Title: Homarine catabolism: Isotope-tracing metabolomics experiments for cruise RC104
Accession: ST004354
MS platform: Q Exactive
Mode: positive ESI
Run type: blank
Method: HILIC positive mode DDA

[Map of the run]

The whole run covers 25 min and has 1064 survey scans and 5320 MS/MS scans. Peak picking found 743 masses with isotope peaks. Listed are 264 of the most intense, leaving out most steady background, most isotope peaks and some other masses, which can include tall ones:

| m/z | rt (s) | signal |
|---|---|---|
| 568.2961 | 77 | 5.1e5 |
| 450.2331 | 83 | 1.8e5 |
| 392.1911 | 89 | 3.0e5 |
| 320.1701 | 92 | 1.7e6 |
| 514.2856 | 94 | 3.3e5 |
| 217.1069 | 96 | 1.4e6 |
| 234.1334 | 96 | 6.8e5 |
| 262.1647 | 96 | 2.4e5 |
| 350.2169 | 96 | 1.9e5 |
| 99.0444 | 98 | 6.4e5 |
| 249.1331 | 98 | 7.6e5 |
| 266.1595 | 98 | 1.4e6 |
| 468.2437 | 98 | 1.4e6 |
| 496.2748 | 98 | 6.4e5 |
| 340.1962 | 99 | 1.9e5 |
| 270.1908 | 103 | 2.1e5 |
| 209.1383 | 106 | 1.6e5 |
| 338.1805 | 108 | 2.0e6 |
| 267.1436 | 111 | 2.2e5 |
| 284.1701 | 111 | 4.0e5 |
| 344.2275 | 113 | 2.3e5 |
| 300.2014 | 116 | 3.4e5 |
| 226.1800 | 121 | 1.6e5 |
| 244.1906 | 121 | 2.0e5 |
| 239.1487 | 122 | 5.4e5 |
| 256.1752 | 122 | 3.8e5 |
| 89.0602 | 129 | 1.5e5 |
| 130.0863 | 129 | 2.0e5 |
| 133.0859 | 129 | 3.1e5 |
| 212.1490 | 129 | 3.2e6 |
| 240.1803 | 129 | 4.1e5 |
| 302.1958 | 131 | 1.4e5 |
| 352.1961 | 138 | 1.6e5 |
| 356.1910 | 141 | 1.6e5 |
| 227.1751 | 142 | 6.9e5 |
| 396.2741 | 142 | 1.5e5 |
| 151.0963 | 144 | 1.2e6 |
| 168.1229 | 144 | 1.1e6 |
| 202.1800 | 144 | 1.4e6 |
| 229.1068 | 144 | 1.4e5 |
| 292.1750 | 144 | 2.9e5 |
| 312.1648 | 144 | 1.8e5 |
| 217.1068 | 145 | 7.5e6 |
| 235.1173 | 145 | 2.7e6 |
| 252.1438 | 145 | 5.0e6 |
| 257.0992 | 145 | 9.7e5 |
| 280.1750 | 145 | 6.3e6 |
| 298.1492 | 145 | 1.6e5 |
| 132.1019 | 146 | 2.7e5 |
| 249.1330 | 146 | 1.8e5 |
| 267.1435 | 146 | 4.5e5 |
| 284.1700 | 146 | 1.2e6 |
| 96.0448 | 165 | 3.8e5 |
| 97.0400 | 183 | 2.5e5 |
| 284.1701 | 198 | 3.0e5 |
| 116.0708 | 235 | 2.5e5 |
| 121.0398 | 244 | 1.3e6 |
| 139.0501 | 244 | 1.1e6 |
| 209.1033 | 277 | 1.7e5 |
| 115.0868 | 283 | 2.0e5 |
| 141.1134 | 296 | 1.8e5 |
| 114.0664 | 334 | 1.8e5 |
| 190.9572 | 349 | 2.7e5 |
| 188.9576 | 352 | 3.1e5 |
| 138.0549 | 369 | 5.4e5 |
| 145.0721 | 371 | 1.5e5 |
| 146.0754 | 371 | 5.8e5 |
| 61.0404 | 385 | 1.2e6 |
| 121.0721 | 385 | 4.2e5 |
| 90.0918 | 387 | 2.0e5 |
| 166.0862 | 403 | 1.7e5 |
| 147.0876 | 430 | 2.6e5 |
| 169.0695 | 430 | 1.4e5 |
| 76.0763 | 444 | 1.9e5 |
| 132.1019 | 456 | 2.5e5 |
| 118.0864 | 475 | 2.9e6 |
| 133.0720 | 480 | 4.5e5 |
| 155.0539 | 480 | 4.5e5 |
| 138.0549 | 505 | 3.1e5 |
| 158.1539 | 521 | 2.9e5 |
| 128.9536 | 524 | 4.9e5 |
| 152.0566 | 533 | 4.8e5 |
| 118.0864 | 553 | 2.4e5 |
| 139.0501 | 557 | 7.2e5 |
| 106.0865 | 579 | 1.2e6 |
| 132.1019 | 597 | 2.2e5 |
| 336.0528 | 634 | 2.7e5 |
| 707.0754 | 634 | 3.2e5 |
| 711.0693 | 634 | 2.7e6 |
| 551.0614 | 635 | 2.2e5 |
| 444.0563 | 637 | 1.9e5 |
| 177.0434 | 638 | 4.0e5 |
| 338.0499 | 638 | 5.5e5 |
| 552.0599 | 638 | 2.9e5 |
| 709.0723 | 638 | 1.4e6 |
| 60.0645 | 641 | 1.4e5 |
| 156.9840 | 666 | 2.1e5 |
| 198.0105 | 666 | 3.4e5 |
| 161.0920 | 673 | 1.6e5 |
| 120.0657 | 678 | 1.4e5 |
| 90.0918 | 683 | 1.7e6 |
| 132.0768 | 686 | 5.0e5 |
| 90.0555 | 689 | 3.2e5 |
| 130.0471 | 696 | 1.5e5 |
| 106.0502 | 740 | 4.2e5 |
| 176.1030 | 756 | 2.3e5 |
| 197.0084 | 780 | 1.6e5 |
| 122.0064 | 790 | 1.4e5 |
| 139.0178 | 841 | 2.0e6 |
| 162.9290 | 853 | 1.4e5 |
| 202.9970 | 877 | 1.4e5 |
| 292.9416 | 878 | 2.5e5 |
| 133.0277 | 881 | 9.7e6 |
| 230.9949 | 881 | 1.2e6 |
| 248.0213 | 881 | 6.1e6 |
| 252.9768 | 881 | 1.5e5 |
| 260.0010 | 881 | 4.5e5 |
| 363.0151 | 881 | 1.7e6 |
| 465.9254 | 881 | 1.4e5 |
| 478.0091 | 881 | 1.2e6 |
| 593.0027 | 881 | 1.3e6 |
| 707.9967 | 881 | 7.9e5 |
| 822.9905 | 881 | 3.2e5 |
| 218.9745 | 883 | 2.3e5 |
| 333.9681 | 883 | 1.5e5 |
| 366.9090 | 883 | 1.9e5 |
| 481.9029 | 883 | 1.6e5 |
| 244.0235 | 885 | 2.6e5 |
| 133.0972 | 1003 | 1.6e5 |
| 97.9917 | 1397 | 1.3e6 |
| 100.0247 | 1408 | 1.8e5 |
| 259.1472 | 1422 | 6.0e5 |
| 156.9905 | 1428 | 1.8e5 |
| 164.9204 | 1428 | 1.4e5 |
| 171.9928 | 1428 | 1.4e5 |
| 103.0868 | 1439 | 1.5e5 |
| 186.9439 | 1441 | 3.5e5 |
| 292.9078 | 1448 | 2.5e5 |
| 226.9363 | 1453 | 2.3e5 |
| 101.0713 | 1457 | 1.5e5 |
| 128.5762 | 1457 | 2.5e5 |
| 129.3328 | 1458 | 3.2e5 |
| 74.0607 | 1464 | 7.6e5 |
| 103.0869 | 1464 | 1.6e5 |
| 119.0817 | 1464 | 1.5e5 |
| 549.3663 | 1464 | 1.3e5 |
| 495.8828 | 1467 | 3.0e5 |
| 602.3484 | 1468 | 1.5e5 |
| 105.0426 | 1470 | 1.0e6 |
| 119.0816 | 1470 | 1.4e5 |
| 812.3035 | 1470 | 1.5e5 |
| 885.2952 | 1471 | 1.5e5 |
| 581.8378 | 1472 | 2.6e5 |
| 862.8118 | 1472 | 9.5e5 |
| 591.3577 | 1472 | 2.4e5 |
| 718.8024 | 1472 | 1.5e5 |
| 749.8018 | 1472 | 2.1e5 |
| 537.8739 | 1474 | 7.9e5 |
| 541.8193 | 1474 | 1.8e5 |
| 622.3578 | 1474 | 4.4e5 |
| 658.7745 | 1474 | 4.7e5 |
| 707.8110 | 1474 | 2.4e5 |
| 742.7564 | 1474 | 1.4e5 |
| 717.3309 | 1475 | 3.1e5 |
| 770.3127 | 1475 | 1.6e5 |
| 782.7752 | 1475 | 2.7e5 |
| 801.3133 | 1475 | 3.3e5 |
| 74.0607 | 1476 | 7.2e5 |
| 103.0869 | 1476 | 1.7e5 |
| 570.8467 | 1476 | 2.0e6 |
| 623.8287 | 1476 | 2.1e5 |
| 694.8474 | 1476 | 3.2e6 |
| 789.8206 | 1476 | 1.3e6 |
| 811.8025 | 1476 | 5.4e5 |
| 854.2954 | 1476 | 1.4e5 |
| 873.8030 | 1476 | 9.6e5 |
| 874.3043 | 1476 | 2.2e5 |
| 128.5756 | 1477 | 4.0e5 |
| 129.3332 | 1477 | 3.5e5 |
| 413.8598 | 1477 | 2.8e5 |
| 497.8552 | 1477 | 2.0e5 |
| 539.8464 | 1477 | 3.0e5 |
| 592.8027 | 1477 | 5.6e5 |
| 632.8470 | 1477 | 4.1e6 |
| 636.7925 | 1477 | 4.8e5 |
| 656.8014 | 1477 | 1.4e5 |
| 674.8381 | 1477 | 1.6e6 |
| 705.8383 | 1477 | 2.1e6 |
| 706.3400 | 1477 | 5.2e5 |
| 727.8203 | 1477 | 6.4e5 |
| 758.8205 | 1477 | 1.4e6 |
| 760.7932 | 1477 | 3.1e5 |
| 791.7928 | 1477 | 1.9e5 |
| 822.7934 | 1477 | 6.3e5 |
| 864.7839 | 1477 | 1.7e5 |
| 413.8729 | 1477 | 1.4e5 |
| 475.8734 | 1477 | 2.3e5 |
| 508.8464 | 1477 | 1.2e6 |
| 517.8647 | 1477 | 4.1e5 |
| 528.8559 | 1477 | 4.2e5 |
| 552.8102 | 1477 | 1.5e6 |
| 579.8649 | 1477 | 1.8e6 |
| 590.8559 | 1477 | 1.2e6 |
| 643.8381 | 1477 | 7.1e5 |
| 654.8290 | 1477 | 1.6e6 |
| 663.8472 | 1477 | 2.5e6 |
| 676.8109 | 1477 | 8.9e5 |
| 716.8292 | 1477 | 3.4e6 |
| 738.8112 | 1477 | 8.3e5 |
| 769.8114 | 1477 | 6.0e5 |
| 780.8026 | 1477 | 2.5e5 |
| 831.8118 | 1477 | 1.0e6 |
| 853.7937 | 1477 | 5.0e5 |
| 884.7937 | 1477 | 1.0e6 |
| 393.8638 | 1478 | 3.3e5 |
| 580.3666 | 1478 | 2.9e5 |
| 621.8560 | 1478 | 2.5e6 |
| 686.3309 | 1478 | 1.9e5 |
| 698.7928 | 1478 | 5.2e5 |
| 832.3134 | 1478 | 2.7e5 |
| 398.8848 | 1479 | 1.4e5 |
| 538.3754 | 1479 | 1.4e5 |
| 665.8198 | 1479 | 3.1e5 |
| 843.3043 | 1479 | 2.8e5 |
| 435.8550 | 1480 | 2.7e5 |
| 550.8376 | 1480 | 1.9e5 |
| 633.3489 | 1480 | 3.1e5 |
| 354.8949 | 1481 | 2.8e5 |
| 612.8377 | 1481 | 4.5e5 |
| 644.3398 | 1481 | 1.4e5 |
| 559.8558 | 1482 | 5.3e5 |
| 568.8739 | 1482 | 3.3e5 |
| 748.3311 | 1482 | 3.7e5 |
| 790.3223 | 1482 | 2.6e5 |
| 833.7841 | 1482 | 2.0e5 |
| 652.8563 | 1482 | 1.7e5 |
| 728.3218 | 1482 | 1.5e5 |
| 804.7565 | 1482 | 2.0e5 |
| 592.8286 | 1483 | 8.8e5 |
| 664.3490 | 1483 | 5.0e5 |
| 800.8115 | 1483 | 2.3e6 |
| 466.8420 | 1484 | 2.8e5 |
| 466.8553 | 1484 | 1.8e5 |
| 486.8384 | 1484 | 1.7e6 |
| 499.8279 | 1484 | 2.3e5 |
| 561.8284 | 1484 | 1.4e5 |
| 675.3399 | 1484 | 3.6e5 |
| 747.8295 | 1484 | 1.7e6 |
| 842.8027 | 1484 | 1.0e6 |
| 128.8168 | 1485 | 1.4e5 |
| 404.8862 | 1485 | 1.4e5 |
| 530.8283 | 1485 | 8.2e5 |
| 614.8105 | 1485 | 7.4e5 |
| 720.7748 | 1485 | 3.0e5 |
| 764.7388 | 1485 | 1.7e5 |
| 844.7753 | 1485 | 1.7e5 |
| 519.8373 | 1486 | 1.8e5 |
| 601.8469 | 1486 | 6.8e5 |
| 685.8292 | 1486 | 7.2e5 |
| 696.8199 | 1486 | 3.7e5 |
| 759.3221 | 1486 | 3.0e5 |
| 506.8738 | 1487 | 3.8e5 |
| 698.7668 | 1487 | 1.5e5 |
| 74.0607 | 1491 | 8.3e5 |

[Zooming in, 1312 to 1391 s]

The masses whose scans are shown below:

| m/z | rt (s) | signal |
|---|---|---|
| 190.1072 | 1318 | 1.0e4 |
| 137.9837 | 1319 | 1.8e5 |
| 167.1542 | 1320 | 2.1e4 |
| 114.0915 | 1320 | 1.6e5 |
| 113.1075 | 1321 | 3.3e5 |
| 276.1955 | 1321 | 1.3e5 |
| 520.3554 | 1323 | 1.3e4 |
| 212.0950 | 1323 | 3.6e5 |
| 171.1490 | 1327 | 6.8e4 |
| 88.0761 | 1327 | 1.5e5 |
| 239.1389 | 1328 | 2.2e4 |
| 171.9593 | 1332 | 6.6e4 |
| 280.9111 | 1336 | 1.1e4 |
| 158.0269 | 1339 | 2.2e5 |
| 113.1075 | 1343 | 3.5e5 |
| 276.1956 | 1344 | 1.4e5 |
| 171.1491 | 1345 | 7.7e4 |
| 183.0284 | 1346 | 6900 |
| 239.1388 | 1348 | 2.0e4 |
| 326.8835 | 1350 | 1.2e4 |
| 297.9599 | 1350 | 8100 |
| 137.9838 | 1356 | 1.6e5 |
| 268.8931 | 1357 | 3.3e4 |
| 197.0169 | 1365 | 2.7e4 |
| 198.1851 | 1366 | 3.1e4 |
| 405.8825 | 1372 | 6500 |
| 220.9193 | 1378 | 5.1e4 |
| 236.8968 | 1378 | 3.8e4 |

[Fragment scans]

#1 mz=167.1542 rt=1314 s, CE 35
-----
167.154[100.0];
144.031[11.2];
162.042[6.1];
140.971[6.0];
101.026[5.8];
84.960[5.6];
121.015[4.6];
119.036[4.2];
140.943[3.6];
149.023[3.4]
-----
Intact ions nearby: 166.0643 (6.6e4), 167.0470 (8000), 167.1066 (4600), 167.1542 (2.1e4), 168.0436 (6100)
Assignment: Ion formula probably C10H19N2+. This spectrum alone may not be enough to confirm it. The spectrum may be mixed.

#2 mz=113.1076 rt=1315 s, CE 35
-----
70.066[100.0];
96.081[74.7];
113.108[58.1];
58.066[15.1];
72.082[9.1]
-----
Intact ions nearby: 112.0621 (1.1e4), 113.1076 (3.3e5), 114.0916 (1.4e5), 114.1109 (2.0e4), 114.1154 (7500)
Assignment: C6H13N2+; most likely C6H12N2 as [M+H]+. No structure assigned. (p = 0.96).
Peak formulas, by exact mass:
58.066 = C3H8N+
70.066 = C4H8N+
72.082 = C4H10N+
96.081 = C6H10N+
113.108 = C6H13N2+ precursor

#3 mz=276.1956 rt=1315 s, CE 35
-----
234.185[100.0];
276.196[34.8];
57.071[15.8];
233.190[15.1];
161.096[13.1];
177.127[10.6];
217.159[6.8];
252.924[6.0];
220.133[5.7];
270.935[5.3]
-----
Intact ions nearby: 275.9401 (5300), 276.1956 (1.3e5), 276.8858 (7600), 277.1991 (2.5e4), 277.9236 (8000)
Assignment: Composition C17H26NO2+; not identified further. (p = 0.93).
Peak formulas, by exact mass:
57.071 = C4H9+
161.096 = C11H13O+
177.127 = C12H17O+
217.159 = C15H21O+
220.133 = C13H18NO2+
233.190 = C16H25O+
234.185 = C15H24NO+
276.196 = C17H26NO2+ precursor
Possible structures for C17H25NO2 [M+H]+ (probability):
CC(C)(C)c1cc(C2CC(=O)N2)cc(C(C)(C)C)c1O (in silico), p=10%
3-(3,5-ditert-butyl-2-hydroxyphenyl)prop-2-enamide, CC(C)(C)c1cc(C=CC(N)=O)c(O)c(C(C)(C)C)c1, p=3%
something else, p=87%

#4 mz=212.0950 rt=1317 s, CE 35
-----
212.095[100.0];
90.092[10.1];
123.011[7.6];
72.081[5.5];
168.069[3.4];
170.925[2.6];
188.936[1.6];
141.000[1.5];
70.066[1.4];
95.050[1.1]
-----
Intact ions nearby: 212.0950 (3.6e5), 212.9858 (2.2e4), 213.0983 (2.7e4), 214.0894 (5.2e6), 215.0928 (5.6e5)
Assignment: Composition C7H18NO4S+; not identified further. (p = 1.00).
Peak formulas, by exact mass:
70.066 = C4H8N+
72.081 = C4H10N+
90.092 = C4H12NO+
95.050 = C6H7O+
123.011 = C3H7O3S+
168.069 = C5H14NO3S+
212.095 = C7H18NO4S+ precursor

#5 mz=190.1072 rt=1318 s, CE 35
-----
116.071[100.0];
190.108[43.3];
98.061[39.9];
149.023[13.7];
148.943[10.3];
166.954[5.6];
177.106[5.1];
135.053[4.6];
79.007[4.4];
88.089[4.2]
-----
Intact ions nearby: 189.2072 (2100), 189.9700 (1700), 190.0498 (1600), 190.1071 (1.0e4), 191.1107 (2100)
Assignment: Composition C8H16NO4+; not identified further. (p = 1.00).
Peak formulas, by exact mass:
98.061 = C5H8NO+
116.071 = C5H10NO2+
190.108 = C8H16NO4+ precursor

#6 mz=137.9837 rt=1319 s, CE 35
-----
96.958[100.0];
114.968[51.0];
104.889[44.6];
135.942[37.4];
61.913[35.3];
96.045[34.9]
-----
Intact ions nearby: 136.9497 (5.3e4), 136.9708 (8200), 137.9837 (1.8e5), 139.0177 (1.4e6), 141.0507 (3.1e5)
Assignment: Likely inorganic or metal-containing ion. (p = 0.65)

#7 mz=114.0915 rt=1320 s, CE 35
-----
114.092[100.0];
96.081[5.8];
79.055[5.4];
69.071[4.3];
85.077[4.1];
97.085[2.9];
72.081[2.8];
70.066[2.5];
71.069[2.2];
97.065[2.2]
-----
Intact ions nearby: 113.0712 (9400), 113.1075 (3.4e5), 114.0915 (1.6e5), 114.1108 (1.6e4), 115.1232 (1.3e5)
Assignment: C6H12NO+; most likely C6H11NO as [M+H]+. No structure assigned. (p = 0.77).
Peak formulas, by exact mass:
69.071 = C5H9+
70.066 = C4H8N+
72.081 = C4H10N+
79.055 = C6H7+
96.081 = C6H10N+
97.065 = C6H9O+
114.092 = C6H12NO+ precursor
Possible structures for C6H13NO2 [M+H-H2O]+ (probability):
Aminocaproic acid, NCCCCCC(=O)O, p=8%
Leucine, CC(C)CC(N)C(=O)O, p=3%
something else, p=89%

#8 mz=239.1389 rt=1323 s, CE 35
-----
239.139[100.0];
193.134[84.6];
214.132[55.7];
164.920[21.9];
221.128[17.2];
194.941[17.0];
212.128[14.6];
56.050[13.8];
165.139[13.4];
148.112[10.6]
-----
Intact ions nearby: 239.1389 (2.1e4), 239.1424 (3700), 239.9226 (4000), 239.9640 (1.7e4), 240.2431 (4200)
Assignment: Composition C12H19N2O3+; not identified further. (p = 0.93).
Peak formulas, by exact mass:
56.050 = C3H6N+
148.112 = C10H14N+
165.139 = C10H17N2+
193.134 = C11H17N2O+
212.128 = C11H18NO3+
221.128 = C12H17N2O2+
239.139 = C12H19N2O3+ precursor

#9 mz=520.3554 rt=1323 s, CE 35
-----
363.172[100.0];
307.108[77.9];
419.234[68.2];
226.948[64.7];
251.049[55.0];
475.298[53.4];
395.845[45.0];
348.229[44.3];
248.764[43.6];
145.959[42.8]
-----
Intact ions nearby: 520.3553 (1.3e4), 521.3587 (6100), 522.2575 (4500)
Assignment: Ion formula probably C30H51NO4P+. A better scan would help confirm this.

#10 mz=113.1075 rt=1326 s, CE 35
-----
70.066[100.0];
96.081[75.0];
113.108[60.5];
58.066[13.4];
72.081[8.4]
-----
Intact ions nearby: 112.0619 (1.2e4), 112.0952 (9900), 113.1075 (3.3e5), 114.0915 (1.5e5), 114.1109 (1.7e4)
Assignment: C6H13N2+; most likely C6H12N2 as [M+H]+. No structure assigned. (p = 0.96).
Peak formulas, by exact mass:
58.066 = C3H8N+
70.066 = C4H8N+
72.081 = C4H10N+
96.081 = C6H10N+
113.108 = C6H13N2+ precursor

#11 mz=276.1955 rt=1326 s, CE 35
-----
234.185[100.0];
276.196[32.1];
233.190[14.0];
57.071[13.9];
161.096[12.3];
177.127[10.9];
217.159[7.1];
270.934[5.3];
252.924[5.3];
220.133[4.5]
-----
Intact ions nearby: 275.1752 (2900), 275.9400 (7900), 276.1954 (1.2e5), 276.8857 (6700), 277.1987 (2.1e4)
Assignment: Composition C17H26NO2+; not identified further. (p = 0.93).
Peak formulas, by exact mass:
57.071 = C4H9+
161.096 = C11H13O+
177.127 = C12H17O+
217.159 = C15H21O+
220.133 = C13H18NO2+
233.190 = C16H25O+
234.185 = C15H24NO+
276.196 = C17H26NO2+ precursor
Possible structures for C17H25NO2 [M+H]+ (probability):
CC(C)(C)c1cc(C2CC(=O)N2)cc(C(C)(C)C)c1O (in silico), p=10%
3-(3,5-ditert-butyl-2-hydroxyphenyl)prop-2-enamide, CC(C)(C)c1cc(C=CC(N)=O)c(O)c(C(C)(C)C)c1, p=3%
something else, p=87%

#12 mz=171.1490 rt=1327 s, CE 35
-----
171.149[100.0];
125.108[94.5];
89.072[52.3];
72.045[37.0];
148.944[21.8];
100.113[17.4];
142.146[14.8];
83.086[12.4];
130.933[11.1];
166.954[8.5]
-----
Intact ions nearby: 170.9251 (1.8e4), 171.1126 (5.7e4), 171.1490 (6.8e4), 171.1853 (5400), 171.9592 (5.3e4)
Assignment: C9H19N2O+; most likely C9H18N2O as [M+H]+. No structure assigned. (p = 0.96).
Peak formulas, by exact mass:
72.045 = C3H6NO+
83.086 = C6H11+
89.072 = C3H9N2O+
100.113 = C6H14N+
125.108 = C7H13N2+
171.149 = C9H19N2O+ precursor
Possible structures for C9H18N2O [M+H]+ (probability):
3-Cyclohexyl-1,1-dimethylurea, CN(C)C(=O)NC1CCCCC1, p=16%
something else, p=84%

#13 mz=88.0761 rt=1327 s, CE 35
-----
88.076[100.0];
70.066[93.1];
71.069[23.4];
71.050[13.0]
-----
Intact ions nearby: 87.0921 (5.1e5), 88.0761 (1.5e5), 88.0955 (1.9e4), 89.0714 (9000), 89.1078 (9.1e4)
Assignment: Neutral losses: NH3 to 71.050, H2O to 70.066. Low-mass fragments fit 71.050 C4H7O+. No formula scored well. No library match.

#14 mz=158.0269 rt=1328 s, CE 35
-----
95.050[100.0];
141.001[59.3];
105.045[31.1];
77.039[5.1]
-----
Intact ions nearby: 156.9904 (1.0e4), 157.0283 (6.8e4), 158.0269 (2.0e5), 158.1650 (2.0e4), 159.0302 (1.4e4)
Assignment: Neutral formula C6H7NO2S ([M+H]+); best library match Benzenesulfonamide, SMILES N=S(=O)(O)c1ccccc1.
Peak formulas, by exact mass:
77.039 = C6H5+ phenyl
95.050 = C6H7O+
141.001 = C6H5O2S+

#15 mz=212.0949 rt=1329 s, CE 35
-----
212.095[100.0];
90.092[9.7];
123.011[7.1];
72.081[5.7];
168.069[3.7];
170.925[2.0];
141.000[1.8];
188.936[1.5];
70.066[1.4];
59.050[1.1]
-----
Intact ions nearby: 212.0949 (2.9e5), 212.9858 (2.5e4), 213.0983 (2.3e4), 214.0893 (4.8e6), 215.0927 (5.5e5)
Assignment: Composition C7H18NO4S+; not identified further. (p = 1.00). Likely class: Organic sulfonic acids and derivatives.
Peak formulas, by exact mass:
59.050 = C3H7O+
70.066 = C4H8N+
72.081 = C4H10N+
90.092 = C4H12NO+
123.011 = C3H7O3S+
168.069 = C5H14NO3S+
212.095 = C7H18NO4S+ precursor

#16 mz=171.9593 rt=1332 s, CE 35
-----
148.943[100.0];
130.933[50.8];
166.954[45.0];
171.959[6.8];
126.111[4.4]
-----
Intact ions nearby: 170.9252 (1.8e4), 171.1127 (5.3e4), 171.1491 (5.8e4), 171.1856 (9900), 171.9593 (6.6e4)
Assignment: Likely inorganic or metal-containing ion. (p = 0.80)

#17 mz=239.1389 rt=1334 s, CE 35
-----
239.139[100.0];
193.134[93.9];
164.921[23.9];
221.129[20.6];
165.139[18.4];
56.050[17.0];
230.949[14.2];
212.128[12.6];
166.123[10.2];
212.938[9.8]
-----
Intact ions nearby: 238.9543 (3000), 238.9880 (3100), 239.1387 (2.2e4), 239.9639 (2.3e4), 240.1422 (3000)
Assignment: Composition C12H19N2O3+; not identified further. (p = 0.93).
Peak formulas, by exact mass:
56.050 = C3H6N+
165.139 = C10H17N2+
166.123 = C10H16NO+
193.134 = C11H17N2O+
212.128 = C11H18NO3+
221.129 = C12H17N2O2+
239.139 = C12H19N2O3+ precursor

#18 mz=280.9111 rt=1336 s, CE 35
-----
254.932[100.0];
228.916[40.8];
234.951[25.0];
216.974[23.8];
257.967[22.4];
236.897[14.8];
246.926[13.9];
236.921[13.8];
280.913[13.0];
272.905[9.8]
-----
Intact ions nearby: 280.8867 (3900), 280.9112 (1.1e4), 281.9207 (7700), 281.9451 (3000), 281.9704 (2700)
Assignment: Likely inorganic or metal-containing ion. (p = 0.80)

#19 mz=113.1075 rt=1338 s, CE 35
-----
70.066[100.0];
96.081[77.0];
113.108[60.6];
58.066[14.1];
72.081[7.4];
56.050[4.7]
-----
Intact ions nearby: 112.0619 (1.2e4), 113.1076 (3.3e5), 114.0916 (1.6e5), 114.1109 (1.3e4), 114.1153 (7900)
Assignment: C6H13N2+; most likely C6H12N2 as [M+H]+. No structure assigned. (p = 0.96).
Peak formulas, by exact mass:
56.050 = C3H6N+
58.066 = C3H8N+
70.066 = C4H8N+
72.081 = C4H10N+
96.081 = C6H10N+
113.108 = C6H13N2+ precursor

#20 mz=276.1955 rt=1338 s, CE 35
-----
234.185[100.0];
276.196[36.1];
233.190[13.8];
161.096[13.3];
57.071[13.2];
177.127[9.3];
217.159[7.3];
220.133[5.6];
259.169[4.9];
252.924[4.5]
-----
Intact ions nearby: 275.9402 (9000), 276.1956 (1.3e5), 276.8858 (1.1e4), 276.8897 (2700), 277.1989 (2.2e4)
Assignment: Composition C17H26NO2+; not identified further. (p = 0.93).
Peak formulas, by exact mass:
57.071 = C4H9+
161.096 = C11H13O+
177.127 = C12H17O+
217.159 = C15H21O+
220.133 = C13H18NO2+
233.190 = C16H25O+
234.185 = C15H24NO+
259.169 = C17H23O2+
276.196 = C17H26NO2+ precursor
Possible structures for C17H25NO2 [M+H]+ (probability):
CC(C)(C)c1cc(C2CC(=O)N2)cc(C(C)(C)C)c1O (in silico), p=10%
3-(3,5-ditert-butyl-2-hydroxyphenyl)prop-2-enamide, CC(C)(C)c1cc(C=CC(N)=O)c(O)c(C(C)(C)C)c1, p=3%
something else, p=87%

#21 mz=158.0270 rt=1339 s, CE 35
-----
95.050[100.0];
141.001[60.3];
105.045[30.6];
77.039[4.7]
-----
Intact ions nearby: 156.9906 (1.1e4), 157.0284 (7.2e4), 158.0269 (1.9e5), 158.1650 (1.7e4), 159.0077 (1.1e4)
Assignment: [M+H]+ of Benzenesulfonamide (C6H7NO2S); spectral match. S(=N)(=O)(O)c1ccccc1.
Peak formulas, by exact mass:
77.039 = C6H5+ phenyl
95.050 = C6H7O+
141.001 = C6H5O2S+

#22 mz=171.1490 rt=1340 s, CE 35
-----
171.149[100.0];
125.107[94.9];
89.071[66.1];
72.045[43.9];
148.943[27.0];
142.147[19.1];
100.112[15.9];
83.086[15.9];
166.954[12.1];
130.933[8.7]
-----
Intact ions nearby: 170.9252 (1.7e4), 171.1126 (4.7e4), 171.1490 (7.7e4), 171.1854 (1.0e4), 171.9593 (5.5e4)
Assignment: C9H19N2O+; most likely C9H18N2O as [M+H]+. No structure assigned. (p = 0.95).
Peak formulas, by exact mass:
72.045 = C3H6NO+
83.086 = C6H11+
89.071 = C3H9N2O+
100.112 = C6H14N+
125.107 = C7H13N2+
171.149 = C9H19N2O+ precursor
Possible structures for C9H18N2O [M+H]+ (probability):
3-Cyclohexyl-1,1-dimethylurea, CN(C)C(=O)NC1CCCCC1, p=20%
something else, p=80%

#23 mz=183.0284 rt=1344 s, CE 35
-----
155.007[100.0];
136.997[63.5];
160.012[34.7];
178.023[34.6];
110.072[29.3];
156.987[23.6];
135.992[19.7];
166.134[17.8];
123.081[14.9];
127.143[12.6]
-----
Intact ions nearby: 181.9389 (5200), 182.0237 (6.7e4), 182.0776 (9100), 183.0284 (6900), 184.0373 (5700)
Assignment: No formula scored well. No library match.

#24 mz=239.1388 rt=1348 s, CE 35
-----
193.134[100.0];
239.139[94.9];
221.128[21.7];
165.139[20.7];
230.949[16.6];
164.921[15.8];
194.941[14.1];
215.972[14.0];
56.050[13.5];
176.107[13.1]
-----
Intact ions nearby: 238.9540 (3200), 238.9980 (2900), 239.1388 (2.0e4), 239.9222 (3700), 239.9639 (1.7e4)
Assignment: Composition C12H19N2O3+; not identified further. (p = 0.93).
Peak formulas, by exact mass:
56.050 = C3H6N+
165.139 = C10H17N2+
176.107 = C11H14NO+
193.134 = C11H17N2O+
239.139 = C12H19N2O3+ precursor

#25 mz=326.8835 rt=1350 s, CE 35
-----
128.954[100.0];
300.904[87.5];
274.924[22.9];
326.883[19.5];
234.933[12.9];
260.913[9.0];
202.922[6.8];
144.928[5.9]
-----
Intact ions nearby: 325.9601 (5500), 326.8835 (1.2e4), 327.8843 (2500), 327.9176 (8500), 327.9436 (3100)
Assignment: Likely inorganic or metal-containing ion. (p = 0.80)

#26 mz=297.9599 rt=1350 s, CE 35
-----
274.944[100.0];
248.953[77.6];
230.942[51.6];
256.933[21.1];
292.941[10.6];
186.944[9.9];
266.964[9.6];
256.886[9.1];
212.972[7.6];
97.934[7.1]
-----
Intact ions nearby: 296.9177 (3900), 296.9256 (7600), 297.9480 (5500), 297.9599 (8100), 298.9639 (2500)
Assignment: Likely inorganic or metal-containing ion. (p = 0.80)

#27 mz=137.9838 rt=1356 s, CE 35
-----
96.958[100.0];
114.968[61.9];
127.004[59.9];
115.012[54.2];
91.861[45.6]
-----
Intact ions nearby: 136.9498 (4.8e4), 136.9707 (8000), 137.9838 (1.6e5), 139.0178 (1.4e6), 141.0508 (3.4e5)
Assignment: Likely inorganic or metal-containing ion. (p = 0.65)

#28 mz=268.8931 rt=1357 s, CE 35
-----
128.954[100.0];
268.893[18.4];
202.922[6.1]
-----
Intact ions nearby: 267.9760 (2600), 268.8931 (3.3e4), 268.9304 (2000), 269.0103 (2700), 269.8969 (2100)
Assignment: Likely inorganic or metal-containing ion. (p = 0.80)

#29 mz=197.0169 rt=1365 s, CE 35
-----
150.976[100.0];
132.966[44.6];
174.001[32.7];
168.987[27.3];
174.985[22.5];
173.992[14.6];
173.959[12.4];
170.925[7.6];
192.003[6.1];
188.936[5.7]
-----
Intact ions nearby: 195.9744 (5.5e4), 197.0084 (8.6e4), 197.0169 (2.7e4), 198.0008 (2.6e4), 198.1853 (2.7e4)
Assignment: Likely inorganic or metal-containing ion. (p = 0.80) The spectrum may be mixed.

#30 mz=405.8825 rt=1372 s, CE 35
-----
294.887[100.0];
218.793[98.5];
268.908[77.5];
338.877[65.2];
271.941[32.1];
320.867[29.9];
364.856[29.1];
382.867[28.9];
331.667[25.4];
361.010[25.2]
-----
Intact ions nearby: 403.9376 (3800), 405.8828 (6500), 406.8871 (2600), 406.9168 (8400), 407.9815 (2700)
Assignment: Likely inorganic or metal-containing ion. (p = 0.65)

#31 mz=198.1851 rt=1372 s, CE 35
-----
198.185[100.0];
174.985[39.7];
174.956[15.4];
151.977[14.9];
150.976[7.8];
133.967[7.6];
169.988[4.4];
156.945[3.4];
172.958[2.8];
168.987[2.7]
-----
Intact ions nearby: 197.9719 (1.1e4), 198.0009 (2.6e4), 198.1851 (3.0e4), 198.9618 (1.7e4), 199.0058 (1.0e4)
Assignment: Likely inorganic or metal-containing ion. (p = 0.80) The spectrum may be mixed.

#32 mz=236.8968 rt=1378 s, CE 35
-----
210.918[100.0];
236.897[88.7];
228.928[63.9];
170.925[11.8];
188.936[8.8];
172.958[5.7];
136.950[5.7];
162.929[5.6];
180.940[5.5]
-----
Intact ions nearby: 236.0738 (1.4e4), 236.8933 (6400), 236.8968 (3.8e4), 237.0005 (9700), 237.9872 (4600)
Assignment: Likely inorganic or metal-containing ion. (p = 0.80)

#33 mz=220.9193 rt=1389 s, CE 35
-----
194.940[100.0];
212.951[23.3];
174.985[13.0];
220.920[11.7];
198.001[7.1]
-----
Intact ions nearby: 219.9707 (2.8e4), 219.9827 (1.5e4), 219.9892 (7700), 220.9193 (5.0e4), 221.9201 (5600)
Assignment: Likely inorganic or metal-containing ion. (p = 0.80)

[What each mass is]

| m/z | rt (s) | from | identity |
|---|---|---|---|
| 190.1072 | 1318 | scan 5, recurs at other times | C8H16NO4+ (perhaps background, or a peak's tail) |
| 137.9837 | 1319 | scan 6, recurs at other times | probably an inorganic or metal-containing ion (perhaps background, or a peak's tail) |
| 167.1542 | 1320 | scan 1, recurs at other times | tentatively C10H19N2+ (the spectrum may be mixed) (perhaps background, or a peak's tail) |
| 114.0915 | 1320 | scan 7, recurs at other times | probably C6H11NO [M+H]+ (perhaps background, or a peak's tail) |
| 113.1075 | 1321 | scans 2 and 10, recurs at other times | probably C6H12N2 [M+H]+ (perhaps background, or a peak's tail) |
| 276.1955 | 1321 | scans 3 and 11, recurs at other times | C17H26NO2+ (perhaps background, or a peak's tail) |
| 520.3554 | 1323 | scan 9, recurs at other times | tentatively C30H51NO4P+ (perhaps background, or a peak's tail) |
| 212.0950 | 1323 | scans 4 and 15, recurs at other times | C7H18NO4S+ (perhaps background, or a peak's tail) |
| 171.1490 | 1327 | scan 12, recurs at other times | probably C9H18N2O [M+H]+ (perhaps background, or a peak's tail) |
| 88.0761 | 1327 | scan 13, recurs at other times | unknown (perhaps background, or a peak's tail) |
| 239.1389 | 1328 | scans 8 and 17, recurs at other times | C12H19N2O3+ (perhaps background, or a peak's tail) |
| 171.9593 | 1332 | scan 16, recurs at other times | probably an inorganic or metal-containing ion (perhaps background, or a peak's tail) |
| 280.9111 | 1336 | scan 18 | probably an inorganic or metal-containing ion |
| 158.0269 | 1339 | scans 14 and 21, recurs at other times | putatively Benzenesulfonamide, C6H7NO2S [M+H]+ (perhaps background, or a peak's tail) |
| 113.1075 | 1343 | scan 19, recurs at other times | probably C6H12N2 [M+H]+ (perhaps background, or a peak's tail) |
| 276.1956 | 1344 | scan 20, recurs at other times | C17H26NO2+ (perhaps background, or a peak's tail) |
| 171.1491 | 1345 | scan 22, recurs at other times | probably C9H18N2O [M+H]+ (perhaps background, or a peak's tail) |
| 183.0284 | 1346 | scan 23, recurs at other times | unknown (perhaps background, or a peak's tail) |
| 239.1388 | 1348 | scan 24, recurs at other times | C12H19N2O3+ (perhaps background, or a peak's tail) |
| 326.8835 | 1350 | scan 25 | probably an inorganic or metal-containing ion |
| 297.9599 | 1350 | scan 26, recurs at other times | probably an inorganic or metal-containing ion (perhaps background, or a peak's tail) |
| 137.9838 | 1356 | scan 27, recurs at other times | probably an inorganic or metal-containing ion (perhaps background, or a peak's tail) |
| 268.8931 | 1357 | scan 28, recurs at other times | probably an inorganic or metal-containing ion (perhaps background, or a peak's tail) |
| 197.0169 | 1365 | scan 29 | probably an inorganic or metal-containing ion |
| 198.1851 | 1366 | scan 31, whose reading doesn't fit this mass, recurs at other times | unknown (perhaps background, or a peak's tail) |
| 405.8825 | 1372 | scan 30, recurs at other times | probably an inorganic or metal-containing ion (perhaps background, or a peak's tail) |
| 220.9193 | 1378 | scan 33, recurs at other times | probably an inorganic or metal-containing ion (perhaps background, or a peak's tail) |
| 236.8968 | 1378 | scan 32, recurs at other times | probably an inorganic or metal-containing ion (perhaps background, or a peak's tail) |